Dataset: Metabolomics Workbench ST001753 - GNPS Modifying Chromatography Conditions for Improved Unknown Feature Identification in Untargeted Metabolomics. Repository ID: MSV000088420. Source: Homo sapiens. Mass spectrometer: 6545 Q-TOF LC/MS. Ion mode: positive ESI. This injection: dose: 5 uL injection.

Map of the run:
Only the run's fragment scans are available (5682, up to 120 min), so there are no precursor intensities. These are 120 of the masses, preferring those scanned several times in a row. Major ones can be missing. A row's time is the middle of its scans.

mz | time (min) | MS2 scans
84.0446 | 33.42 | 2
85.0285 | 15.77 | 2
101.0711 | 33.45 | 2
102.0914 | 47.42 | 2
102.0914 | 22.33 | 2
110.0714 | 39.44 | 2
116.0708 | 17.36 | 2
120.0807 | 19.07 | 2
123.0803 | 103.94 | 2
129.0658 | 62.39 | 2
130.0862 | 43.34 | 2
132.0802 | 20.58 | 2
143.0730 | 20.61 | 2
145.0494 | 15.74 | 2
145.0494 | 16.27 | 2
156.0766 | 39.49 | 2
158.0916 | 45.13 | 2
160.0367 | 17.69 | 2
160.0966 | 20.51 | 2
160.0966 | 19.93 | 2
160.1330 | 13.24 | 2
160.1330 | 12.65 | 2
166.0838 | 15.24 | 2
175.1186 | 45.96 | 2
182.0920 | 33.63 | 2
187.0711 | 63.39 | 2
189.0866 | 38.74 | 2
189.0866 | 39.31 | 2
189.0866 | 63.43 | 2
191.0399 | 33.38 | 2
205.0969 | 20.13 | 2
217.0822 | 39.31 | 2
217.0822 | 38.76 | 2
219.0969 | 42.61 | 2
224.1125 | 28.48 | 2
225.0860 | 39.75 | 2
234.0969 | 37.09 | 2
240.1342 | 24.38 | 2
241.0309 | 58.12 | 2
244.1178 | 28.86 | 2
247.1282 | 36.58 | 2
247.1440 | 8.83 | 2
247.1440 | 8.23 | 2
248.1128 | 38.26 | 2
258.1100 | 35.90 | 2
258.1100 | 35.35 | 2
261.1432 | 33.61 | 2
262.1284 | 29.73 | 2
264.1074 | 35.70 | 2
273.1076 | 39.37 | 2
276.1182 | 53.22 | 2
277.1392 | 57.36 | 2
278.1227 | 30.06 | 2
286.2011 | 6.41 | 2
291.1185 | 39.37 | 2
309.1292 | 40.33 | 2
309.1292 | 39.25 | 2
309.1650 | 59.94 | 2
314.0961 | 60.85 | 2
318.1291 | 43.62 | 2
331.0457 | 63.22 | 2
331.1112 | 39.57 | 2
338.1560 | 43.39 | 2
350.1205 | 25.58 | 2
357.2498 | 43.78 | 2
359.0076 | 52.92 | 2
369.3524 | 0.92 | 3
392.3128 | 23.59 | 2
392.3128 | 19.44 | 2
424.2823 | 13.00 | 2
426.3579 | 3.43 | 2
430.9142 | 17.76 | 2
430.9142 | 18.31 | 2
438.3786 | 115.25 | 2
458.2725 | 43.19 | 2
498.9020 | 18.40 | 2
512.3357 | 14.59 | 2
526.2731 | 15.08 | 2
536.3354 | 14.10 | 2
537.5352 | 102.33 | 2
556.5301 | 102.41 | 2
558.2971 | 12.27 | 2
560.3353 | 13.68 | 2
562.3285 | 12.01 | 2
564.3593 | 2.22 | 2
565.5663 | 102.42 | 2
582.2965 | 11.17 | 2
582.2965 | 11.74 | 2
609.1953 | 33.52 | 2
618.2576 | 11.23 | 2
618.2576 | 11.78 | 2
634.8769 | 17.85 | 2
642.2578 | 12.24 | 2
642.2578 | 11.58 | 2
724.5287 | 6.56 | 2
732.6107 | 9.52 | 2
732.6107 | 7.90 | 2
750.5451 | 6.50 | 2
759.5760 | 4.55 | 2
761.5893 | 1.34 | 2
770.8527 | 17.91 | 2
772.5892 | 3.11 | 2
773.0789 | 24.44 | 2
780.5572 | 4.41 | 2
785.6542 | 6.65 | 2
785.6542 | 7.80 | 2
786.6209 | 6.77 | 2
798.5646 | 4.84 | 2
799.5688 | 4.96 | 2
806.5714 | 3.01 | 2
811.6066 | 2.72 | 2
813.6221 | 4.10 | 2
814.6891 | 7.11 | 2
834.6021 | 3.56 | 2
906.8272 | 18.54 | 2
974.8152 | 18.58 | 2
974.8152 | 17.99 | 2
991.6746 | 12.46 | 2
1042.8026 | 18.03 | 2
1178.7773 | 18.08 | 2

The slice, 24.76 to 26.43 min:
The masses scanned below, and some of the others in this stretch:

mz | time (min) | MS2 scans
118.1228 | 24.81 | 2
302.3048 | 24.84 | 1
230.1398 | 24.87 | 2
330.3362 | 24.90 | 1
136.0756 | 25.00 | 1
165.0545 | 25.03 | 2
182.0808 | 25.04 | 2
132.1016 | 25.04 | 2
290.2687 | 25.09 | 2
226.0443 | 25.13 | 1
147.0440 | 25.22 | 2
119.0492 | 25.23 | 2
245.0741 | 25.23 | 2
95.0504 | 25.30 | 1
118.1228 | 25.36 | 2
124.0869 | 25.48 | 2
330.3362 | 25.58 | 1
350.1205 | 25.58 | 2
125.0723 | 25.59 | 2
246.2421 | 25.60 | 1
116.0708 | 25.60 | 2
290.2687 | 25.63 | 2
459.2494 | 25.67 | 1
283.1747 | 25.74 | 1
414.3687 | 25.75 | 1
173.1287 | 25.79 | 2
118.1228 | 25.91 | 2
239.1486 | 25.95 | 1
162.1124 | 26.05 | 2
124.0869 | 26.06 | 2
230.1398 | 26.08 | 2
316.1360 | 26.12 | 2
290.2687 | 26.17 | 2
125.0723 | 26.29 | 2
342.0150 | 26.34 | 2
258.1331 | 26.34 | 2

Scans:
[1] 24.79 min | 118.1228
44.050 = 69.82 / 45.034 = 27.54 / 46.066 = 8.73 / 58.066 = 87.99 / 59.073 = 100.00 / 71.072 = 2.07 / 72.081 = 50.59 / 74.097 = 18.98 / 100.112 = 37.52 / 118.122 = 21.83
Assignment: Likely N,N-Diethylethanolamine, CCN(CC)CCO (C6H15NO, [M+H]+).
Possible structures for C6H15NO [M+H]+ (probability): N,N-Diethylethanolamine, CCN(CC)CCO, p=80%; something else, p=20%
Peak formulas, by exact mass: 44.050 C2H6N+ loss of C4H10O; 45.034 C2H5O+ loss of C4H11N; 46.066 C2H8N+ loss of C4H8O; 58.066 C3H8N+ loss of C3H8O; 72.081 C4H10N+ loss of C2H6O; 74.097 C4H12N+ loss of C2H4O; 100.112 C6H14N+ loss of H2O; 118.122 C6H16NO+ precursor

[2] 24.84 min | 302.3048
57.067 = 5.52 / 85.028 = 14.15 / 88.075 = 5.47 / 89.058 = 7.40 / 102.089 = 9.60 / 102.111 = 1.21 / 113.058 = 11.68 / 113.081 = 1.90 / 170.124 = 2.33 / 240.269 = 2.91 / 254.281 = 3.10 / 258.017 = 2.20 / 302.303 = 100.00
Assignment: Composition C18H40NO2+; not identified further. This scan alone may not settle the call.

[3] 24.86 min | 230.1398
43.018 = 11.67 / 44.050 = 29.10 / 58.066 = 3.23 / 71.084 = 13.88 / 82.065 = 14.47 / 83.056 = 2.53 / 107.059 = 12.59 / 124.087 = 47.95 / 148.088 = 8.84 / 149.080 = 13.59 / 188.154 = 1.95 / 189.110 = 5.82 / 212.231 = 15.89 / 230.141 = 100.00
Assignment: Composition C12H16N5+; not identified further. This scan alone may not settle the call.
Peak formulas, by exact mass: 44.050 C2H6N+; 58.066 C3H8N+; 82.065 C5H8N+; 124.087 C6H10N3+; 148.088 C8H10N3+ loss of C4H6N2; 230.141 C12H16N5+ precursor

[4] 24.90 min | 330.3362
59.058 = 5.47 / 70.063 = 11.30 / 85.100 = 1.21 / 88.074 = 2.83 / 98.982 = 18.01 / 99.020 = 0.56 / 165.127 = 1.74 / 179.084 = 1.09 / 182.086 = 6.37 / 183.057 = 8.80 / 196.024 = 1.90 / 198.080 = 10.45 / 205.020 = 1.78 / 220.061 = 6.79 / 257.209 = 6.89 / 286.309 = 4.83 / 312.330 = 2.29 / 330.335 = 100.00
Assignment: Best ion formula, uncertain: C20H44NO2+. This scan alone may not settle the call.

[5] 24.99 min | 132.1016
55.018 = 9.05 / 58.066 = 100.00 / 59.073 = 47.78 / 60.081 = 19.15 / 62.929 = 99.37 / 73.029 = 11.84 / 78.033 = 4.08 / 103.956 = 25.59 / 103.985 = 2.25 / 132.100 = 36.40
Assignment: Best ion formula, uncertain: C6H14NO2+.
Possible structures for C6H14NO2 [M]+ (probability): (3-hydroxy-2-oxopropyl)-trimethylazanium, C[N+](C)(C)CC(=O)CO, p=10%; (2-methoxy-2-oxoethyl)-trimethylazanium, COC(=O)C[N+](C)(C)C, p=7%; something else, p=83%
Peak formulas, by exact mass: 55.018 C3H3O+; 58.066 C3H8N+ loss of C3H6O2; 60.081 C3H10N+ loss of C3H4O2; 73.029 C3H5O2+ loss of C3H9N

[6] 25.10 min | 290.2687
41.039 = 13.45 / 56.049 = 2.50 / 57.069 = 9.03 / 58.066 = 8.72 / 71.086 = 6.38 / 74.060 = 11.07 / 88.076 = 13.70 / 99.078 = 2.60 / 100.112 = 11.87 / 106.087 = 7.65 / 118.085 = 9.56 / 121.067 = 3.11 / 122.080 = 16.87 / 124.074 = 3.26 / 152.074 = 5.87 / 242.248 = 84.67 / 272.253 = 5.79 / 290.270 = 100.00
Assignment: [M+H]+ of C16H35NO3; a weak lead is N,N-bis(2-hydroxyethyl)dodecan-1-amine oxide, CCCCCCCCCCCC[N+]([O-])(CCO)CCO or something close to it.
Peak formulas, by exact mass: 41.039 C3H5+; 57.069 C4H9+; 58.066 C3H8N+; 71.086 C5H11+; 74.060 C3H8NO+; 88.076 C4H10NO+; 100.112 C6H14N+; 242.248 C15H32NO+ loss of CH4O2; 290.270 C16H36NO3+ precursor

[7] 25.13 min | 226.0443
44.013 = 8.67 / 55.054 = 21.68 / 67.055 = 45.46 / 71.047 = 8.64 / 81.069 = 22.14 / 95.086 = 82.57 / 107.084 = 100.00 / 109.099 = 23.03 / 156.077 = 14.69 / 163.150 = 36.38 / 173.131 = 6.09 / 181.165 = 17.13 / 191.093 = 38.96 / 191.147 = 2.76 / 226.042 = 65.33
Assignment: No confident match or formula.

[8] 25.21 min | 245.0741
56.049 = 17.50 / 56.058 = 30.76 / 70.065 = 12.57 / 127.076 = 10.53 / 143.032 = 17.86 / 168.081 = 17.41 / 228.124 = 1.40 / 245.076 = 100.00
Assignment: By mass alone: 56.049 C3H6N+.

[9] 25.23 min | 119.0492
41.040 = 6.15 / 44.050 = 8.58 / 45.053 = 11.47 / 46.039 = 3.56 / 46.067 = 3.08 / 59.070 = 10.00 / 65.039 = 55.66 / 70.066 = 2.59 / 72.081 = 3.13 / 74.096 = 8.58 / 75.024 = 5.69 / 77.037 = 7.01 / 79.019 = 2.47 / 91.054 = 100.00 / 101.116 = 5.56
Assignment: Composition C8H7O+; not identified further.
Peak formulas, by exact mass: 65.039 C5H5+ loss of C3H2O; 77.037 C6H5+ loss of C2H2O; 91.054 C7H7+ loss of CO

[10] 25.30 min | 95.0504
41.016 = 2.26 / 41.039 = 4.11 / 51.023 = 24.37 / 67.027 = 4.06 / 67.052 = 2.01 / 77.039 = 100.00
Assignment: Losses from the precursor: H2O to 77.039. By mass alone: 77.039 C6H5+, 51.023 C4H3+.

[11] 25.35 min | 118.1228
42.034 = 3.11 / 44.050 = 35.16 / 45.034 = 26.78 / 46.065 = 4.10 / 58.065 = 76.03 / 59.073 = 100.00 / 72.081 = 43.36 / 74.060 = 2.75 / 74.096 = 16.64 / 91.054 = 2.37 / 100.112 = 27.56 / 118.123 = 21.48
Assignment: Likely N,N-Diethylethanolamine, CCN(CC)CCO (C6H15NO, [M+H]+).
Possible structures for C6H15NO [M+H]+ (probability): N,N-Diethylethanolamine, CCN(CC)CCO, p=80%; something else, p=20%
Peak formulas, by exact mass: 44.050 C2H6N+ loss of C4H10O; 45.034 C2H5O+ loss of C4H11N; 46.065 C2H8N+ loss of C4H8O; 58.065 C3H8N+ loss of C3H8O; 72.081 C4H10N+ loss of C2H6O; 74.096 C4H12N+ loss of C2H4O; 100.112 C6H14N+ loss of H2O; 118.123 C6H16NO+ precursor

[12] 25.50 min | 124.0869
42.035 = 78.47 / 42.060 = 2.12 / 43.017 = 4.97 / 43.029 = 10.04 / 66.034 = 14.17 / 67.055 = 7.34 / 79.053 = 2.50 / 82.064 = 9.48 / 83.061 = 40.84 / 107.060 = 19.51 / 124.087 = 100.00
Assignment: Composition C6H10N3+; not identified further. May be an in-source fragment.
Peak formulas, by exact mass: 66.034 C4H4N+ loss of C2H6N2; 67.055 C5H7+ loss of CH3N3; 82.064 C5H8N+ loss of CH2N2; 83.061 C4H7N2+ loss of C2H3N; 107.060 C6H7N2+ loss of NH3; 124.087 C6H10N3+ precursor

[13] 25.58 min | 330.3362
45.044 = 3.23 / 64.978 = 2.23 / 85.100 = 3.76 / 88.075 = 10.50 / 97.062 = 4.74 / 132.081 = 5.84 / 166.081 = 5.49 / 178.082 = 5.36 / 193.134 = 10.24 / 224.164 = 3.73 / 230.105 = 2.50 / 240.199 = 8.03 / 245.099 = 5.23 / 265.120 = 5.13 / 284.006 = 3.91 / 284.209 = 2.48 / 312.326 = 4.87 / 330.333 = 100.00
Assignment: Losses from the precursor: H2O to 312.326. By mass alone: 88.075 C4H10NO+.

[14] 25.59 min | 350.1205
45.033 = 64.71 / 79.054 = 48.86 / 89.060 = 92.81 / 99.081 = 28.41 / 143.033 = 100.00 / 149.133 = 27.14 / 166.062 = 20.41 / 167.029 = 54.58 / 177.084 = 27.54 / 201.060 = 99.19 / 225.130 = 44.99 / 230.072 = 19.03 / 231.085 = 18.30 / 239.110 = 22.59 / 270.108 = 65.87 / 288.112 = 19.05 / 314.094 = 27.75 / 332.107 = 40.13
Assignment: Formula candidates: C12H20N3O9+, score 0.35. By mass alone: 149.133 C11H17+, 99.081 C6H11O+, 89.060 C4H9O2+, 79.054 C6H7+, 45.033 C2H5O+. Possible markers: 89.060 (polyethylene glycol unit).

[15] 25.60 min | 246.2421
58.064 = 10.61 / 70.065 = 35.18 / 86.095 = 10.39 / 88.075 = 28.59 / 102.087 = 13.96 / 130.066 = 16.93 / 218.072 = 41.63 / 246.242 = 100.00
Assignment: Best ion formula, uncertain: C14H32NO2+.

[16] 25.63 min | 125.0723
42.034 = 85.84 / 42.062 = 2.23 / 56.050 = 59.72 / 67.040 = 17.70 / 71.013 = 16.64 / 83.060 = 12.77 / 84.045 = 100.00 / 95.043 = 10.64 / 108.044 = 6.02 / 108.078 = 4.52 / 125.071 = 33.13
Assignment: Composition C6H9N2O+; not identified further.
Peak formulas, by exact mass: 42.034 C2H4N+ loss of C4H5NO; 56.050 C3H6N+ loss of C3H3NO; 83.060 C4H7N2+ loss of C2H2O; 84.045 C4H6NO+ loss of C2H3N; 108.044 C6H6NO+ loss of NH3; 125.071 C6H9N2O+ precursor

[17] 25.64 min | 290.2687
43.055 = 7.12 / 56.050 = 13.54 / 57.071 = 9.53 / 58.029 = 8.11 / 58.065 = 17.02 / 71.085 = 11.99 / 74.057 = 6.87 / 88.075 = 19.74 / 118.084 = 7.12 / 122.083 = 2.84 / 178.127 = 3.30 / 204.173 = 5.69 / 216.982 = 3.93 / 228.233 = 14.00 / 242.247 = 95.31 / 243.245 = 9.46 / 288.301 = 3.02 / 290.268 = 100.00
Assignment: [M+H]+ of C16H35NO3; a weak lead is N,N-bis(2-hydroxyethyl)dodecan-1-amine oxide, CCCCCCCCCCCC[N+]([O-])(CCO)CCO or something close to it.
Peak formulas, by exact mass: 43.055 C3H7+; 56.050 C3H6N+; 57.071 C4H9+; 58.029 C2H4NO+; 58.065 C3H8N+; 71.085 C5H11+; 88.075 C4H10NO+; 228.233 C14H30NO+ loss of C2H6O2; 242.247 C15H32NO+ loss of CH4O2; 290.268 C16H36NO3+ precursor

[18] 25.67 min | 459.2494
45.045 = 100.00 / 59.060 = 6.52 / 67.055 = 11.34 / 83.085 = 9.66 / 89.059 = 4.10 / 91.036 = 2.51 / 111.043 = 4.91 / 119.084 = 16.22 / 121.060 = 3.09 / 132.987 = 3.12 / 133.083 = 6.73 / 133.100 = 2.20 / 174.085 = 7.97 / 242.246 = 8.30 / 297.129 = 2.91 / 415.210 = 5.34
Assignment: By mass alone: 83.085 C6H11+, 67.055 C5H7+, 59.060 C2H7N2+.

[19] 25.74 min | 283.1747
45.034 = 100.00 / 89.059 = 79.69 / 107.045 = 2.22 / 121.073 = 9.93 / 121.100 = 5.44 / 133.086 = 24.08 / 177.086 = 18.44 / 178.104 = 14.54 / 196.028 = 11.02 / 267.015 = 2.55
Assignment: Tentatively Hexaethylene glycol, OCCOCCOCCOCCOCCOCCO (C12H26O7, [M+H]+).
Possible structures for C12H26O7 [M+H]+ (probability): Hexaethylene glycol, OCCOCCOCCOCCOCCOCCO, p=68%; something else, p=32%
Peak formulas, by exact mass: 45.034 C2H5O+; 89.059 C4H9O2+; 133.086 C6H13O3+

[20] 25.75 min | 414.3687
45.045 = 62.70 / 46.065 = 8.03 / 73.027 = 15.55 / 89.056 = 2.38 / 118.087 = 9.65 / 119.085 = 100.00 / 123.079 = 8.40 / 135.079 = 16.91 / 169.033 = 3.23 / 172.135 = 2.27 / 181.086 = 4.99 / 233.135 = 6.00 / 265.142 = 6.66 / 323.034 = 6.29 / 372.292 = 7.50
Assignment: Formula candidates: C23H48N3O3+, score 0.40. By mass alone: 119.085 C9H11+, 73.027 C3H5O2+, 46.065 C2H8N+.

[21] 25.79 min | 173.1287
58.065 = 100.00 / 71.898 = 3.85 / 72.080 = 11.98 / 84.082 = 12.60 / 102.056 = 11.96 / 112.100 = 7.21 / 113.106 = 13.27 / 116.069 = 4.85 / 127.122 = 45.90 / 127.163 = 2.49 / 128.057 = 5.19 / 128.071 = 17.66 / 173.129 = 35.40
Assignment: Ion C8H17N2O2+, likely [M+H]+ of C8H16N2O2; structure open. Likely class: Carboxylic acids and derivatives.
Peak formulas, by exact mass: 58.065 C3H8N+; 72.080 C4H10N+; 127.122 C7H15N2+ loss of CH2O2; 128.071 C6H10NO2+ loss of C2H7N; 173.129 C8H17N2O2+ precursor

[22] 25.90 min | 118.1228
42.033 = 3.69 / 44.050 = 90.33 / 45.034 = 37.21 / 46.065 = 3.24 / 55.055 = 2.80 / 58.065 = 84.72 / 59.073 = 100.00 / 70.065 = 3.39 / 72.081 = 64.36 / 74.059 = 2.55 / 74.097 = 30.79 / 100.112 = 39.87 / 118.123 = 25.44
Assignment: Likely N,N-Diethylethanolamine, CCN(CC)CCO (C6H15NO, [M+H]+).
Possible structures for C6H15NO [M+H]+ (probability): N,N-Diethylethanolamine, CCN(CC)CCO, p=80%; something else, p=20%
Peak formulas, by exact mass: 44.050 C2H6N+ loss of C4H10O; 45.034 C2H5O+ loss of C4H11N; 58.065 C3H8N+ loss of C3H8O; 72.081 C4H10N+ loss of C2H6O; 74.097 C4H12N+ loss of C2H4O; 100.112 C6H14N+ loss of H2O; 118.123 C6H16NO+ precursor

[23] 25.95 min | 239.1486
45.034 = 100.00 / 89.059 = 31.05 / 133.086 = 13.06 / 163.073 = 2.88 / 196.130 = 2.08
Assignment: Likely pentaethylene glycol, OCCOCCOCCOCCOCCO or a close isomer (C10H22O6, [M+H]+).
Possible structures for C10H22O6 [M+H]+ (probability): pentaethylene glycol, OCCOCCOCCOCCOCCO, p=38%; something else, p=62%
Peak formulas, by exact mass: 45.034 C2H5O+; 89.059 C4H9O2+; 133.086 C6H13O3+

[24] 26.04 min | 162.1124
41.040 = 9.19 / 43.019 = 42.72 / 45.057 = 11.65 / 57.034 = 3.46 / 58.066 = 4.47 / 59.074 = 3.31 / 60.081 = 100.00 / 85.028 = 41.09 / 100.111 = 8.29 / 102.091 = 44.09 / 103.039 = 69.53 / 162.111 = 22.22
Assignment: Composition C7H16NO3+; not identified further.
Peak formulas, by exact mass: 43.019 C2H3O+; 60.081 C3H10N+; 85.028 C4H5O2+; 100.111 C6H14N+ loss of CH2O3; 102.091 C5H12NO+ loss of C2H4O2; 103.039 C4H7O3+ loss of C3H9N; 162.111 C7H16NO3+ precursor

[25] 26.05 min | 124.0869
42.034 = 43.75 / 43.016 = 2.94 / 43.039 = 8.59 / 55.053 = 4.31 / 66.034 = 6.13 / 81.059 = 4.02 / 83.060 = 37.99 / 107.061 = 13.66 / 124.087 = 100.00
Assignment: Composition C6H10N3+; not identified further.
Peak formulas, by exact mass: 42.034 C2H4N+ loss of C4H6N2; 66.034 C4H4N+ loss of C2H6N2; 83.060 C4H7N2+ loss of C2H3N; 107.061 C6H7N2+ loss of NH3; 124.087 C6H10N3+ precursor

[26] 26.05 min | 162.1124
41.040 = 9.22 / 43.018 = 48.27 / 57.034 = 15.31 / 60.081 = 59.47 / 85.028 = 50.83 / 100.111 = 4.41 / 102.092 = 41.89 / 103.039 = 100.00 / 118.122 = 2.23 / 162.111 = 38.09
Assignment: Composition C7H16NO3+; not identified further.
Peak formulas, by exact mass: 43.018 C2H3O+; 57.034 C3H5O+; 60.081 C3H10N+; 85.028 C4H5O2+; 100.111 C6H14N+ loss of CH2O3; 102.092 C5H12NO+ loss of C2H4O2; 103.039 C4H7O3+ loss of C3H9N; 162.111 C7H16NO3+ precursor

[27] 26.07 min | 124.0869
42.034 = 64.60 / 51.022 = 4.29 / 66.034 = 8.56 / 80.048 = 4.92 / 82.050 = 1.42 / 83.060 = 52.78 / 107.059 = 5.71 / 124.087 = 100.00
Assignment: Composition C6H10N3+; not identified further.
Peak formulas, by exact mass: 42.034 C2H4N+ loss of C4H6N2; 51.022 C4H3+ loss of C2H7N3; 66.034 C4H4N+ loss of C2H6N2; 83.060 C4H7N2+ loss of C2H3N; 124.087 C6H10N3+ precursor

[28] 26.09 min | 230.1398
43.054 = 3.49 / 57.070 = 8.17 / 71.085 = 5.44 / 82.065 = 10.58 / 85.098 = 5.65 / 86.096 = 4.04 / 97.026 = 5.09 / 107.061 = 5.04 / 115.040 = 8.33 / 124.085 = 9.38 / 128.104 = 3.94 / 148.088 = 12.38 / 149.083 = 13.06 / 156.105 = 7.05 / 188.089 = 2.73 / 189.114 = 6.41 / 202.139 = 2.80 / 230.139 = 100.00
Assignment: Best ion formula, uncertain: C12H16N5+. Likely class: Diazines. This scan alone may not settle the call.
Peak formulas, by exact mass: 43.054 C3H7+; 57.070 C4H9+; 71.085 C5H11+; 82.065 C5H8N+; 86.096 C5H12N+; 107.061 C6H7N2+; 148.088 C8H10N3+ loss of C4H6N2; 149.083 C7H9N4+ loss of C5H7N; 189.114 C10H13N4+ loss of C2H3N; 230.139 C12H16N5+ precursor

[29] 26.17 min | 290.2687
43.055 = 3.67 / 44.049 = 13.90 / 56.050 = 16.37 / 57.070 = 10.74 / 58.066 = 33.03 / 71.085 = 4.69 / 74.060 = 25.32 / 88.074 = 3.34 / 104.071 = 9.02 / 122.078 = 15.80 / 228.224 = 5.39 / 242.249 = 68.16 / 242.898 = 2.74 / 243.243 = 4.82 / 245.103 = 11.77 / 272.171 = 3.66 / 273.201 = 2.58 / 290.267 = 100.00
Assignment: Composition C16H36NO3+; not identified further.
Peak formulas, by exact mass: 43.055 C3H7+; 44.049 C2H6N+; 56.050 C3H6N+; 57.070 C4H9+; 58.066 C3H8N+; 71.085 C5H11+; 74.060 C3H8NO+; 104.071 C4H10NO2+; 242.249 C15H32NO+ loss of CH4O2; 290.267 C16H36NO3+ precursor

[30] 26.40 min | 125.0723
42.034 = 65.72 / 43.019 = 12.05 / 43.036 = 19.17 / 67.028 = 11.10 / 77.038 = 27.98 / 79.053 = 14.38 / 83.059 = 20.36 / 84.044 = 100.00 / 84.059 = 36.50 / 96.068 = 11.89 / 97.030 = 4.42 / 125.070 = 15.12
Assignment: Composition C6H9N2O+; not identified further.
Peak formulas, by exact mass: 42.034 C2H4N+ loss of C4H5NO; 43.019 C2H3O+ loss of C4H6N2; 84.044 C4H6NO+ loss of C2H3N; 125.070 C6H9N2O+ precursor

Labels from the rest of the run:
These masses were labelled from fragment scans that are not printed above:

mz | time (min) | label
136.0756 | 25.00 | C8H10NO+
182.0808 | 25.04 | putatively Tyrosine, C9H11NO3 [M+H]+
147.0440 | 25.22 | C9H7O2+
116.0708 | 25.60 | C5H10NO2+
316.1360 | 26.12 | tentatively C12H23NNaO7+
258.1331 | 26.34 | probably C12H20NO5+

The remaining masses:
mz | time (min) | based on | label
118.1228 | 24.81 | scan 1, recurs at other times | likely N,N-Diethylethanolamine, C6H15NO [M+H]+, usually a lab contaminant (perhaps background, or a peak's tail)
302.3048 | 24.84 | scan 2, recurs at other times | probably C18H40NO2+ (perhaps background, or a peak's tail)
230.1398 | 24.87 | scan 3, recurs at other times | probably C12H16N5+ (perhaps background, or a peak's tail)
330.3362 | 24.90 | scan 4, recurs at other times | tentatively C20H44NO2+ (perhaps background, or a peak's tail)
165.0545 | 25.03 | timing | probably [M+H-NH3]+ of the molecule that gives 182.0808 (putatively Tyrosine)
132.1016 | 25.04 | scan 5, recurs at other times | tentatively C6H14NO2+ (perhaps background, or a peak's tail)
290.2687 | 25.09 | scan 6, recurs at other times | tentatively N,N-bis(2-hydroxyethyl)dodecan-1-amine oxide or an isomer, C16H35NO3 [M+H]+, usually a lab contaminant (perhaps background, or a peak's tail)
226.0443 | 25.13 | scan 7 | not assigned
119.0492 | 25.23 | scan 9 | C8H7O+
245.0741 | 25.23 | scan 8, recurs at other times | not assigned (perhaps background, or a peak's tail)
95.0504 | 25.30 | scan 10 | not assigned
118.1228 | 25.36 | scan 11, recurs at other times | likely N,N-Diethylethanolamine, C6H15NO [M+H]+, usually a lab contaminant (perhaps background, or a peak's tail)
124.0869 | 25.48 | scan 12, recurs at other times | C6H10N3+ (perhaps background, or a peak's tail)
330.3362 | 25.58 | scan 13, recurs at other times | not assigned (perhaps background, or a peak's tail)
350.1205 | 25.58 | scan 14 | not assigned
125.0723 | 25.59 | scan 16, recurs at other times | C6H9N2O+ (perhaps background, or a peak's tail)
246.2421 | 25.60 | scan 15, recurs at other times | tentatively C14H32NO2+ (perhaps background, or a peak's tail)
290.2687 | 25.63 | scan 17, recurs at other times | tentatively N,N-bis(2-hydroxyethyl)dodecan-1-amine oxide or an isomer, C16H35NO3 [M+H]+, usually a lab contaminant (perhaps background, or a peak's tail)
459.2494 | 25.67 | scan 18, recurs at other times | not assigned (perhaps background, or a peak's tail)
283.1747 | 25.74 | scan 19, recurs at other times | tentatively Hexaethylene glycol, C12H26O7 [M+H]+, usually a lab contaminant (perhaps background, or a peak's tail)
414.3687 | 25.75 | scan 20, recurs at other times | not assigned (perhaps background, or a peak's tail)
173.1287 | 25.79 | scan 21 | probably C8H16N2O2 [M+H]+
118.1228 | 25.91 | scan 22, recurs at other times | likely N,N-Diethylethanolamine, C6H15NO [M+H]+, usually a lab contaminant (perhaps background, or a peak's tail)
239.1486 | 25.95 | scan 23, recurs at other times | likely pentaethylene glycol or an isomer, C10H22O6 [M+H]+, usually a lab contaminant (perhaps background, or a peak's tail)
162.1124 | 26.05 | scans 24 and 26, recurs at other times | C7H16NO3+ (perhaps background, or a peak's tail)
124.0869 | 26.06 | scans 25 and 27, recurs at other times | C6H10N3+ (perhaps background, or a peak's tail)
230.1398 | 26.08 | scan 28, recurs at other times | tentatively C12H16N5+ (perhaps background, or a peak's tail)
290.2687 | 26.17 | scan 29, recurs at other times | C16H36NO3+ (perhaps background, or a peak's tail)
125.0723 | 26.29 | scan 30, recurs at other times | C6H9N2O+ (perhaps background, or a peak's tail)
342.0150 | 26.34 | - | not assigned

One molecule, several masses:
- At 25.04 min, 2 masses probably come from one molecule, putatively Tyrosine (C9H11NO3): 182.0808 [M+H]+ and 165.0545 [M+H-NH3]+.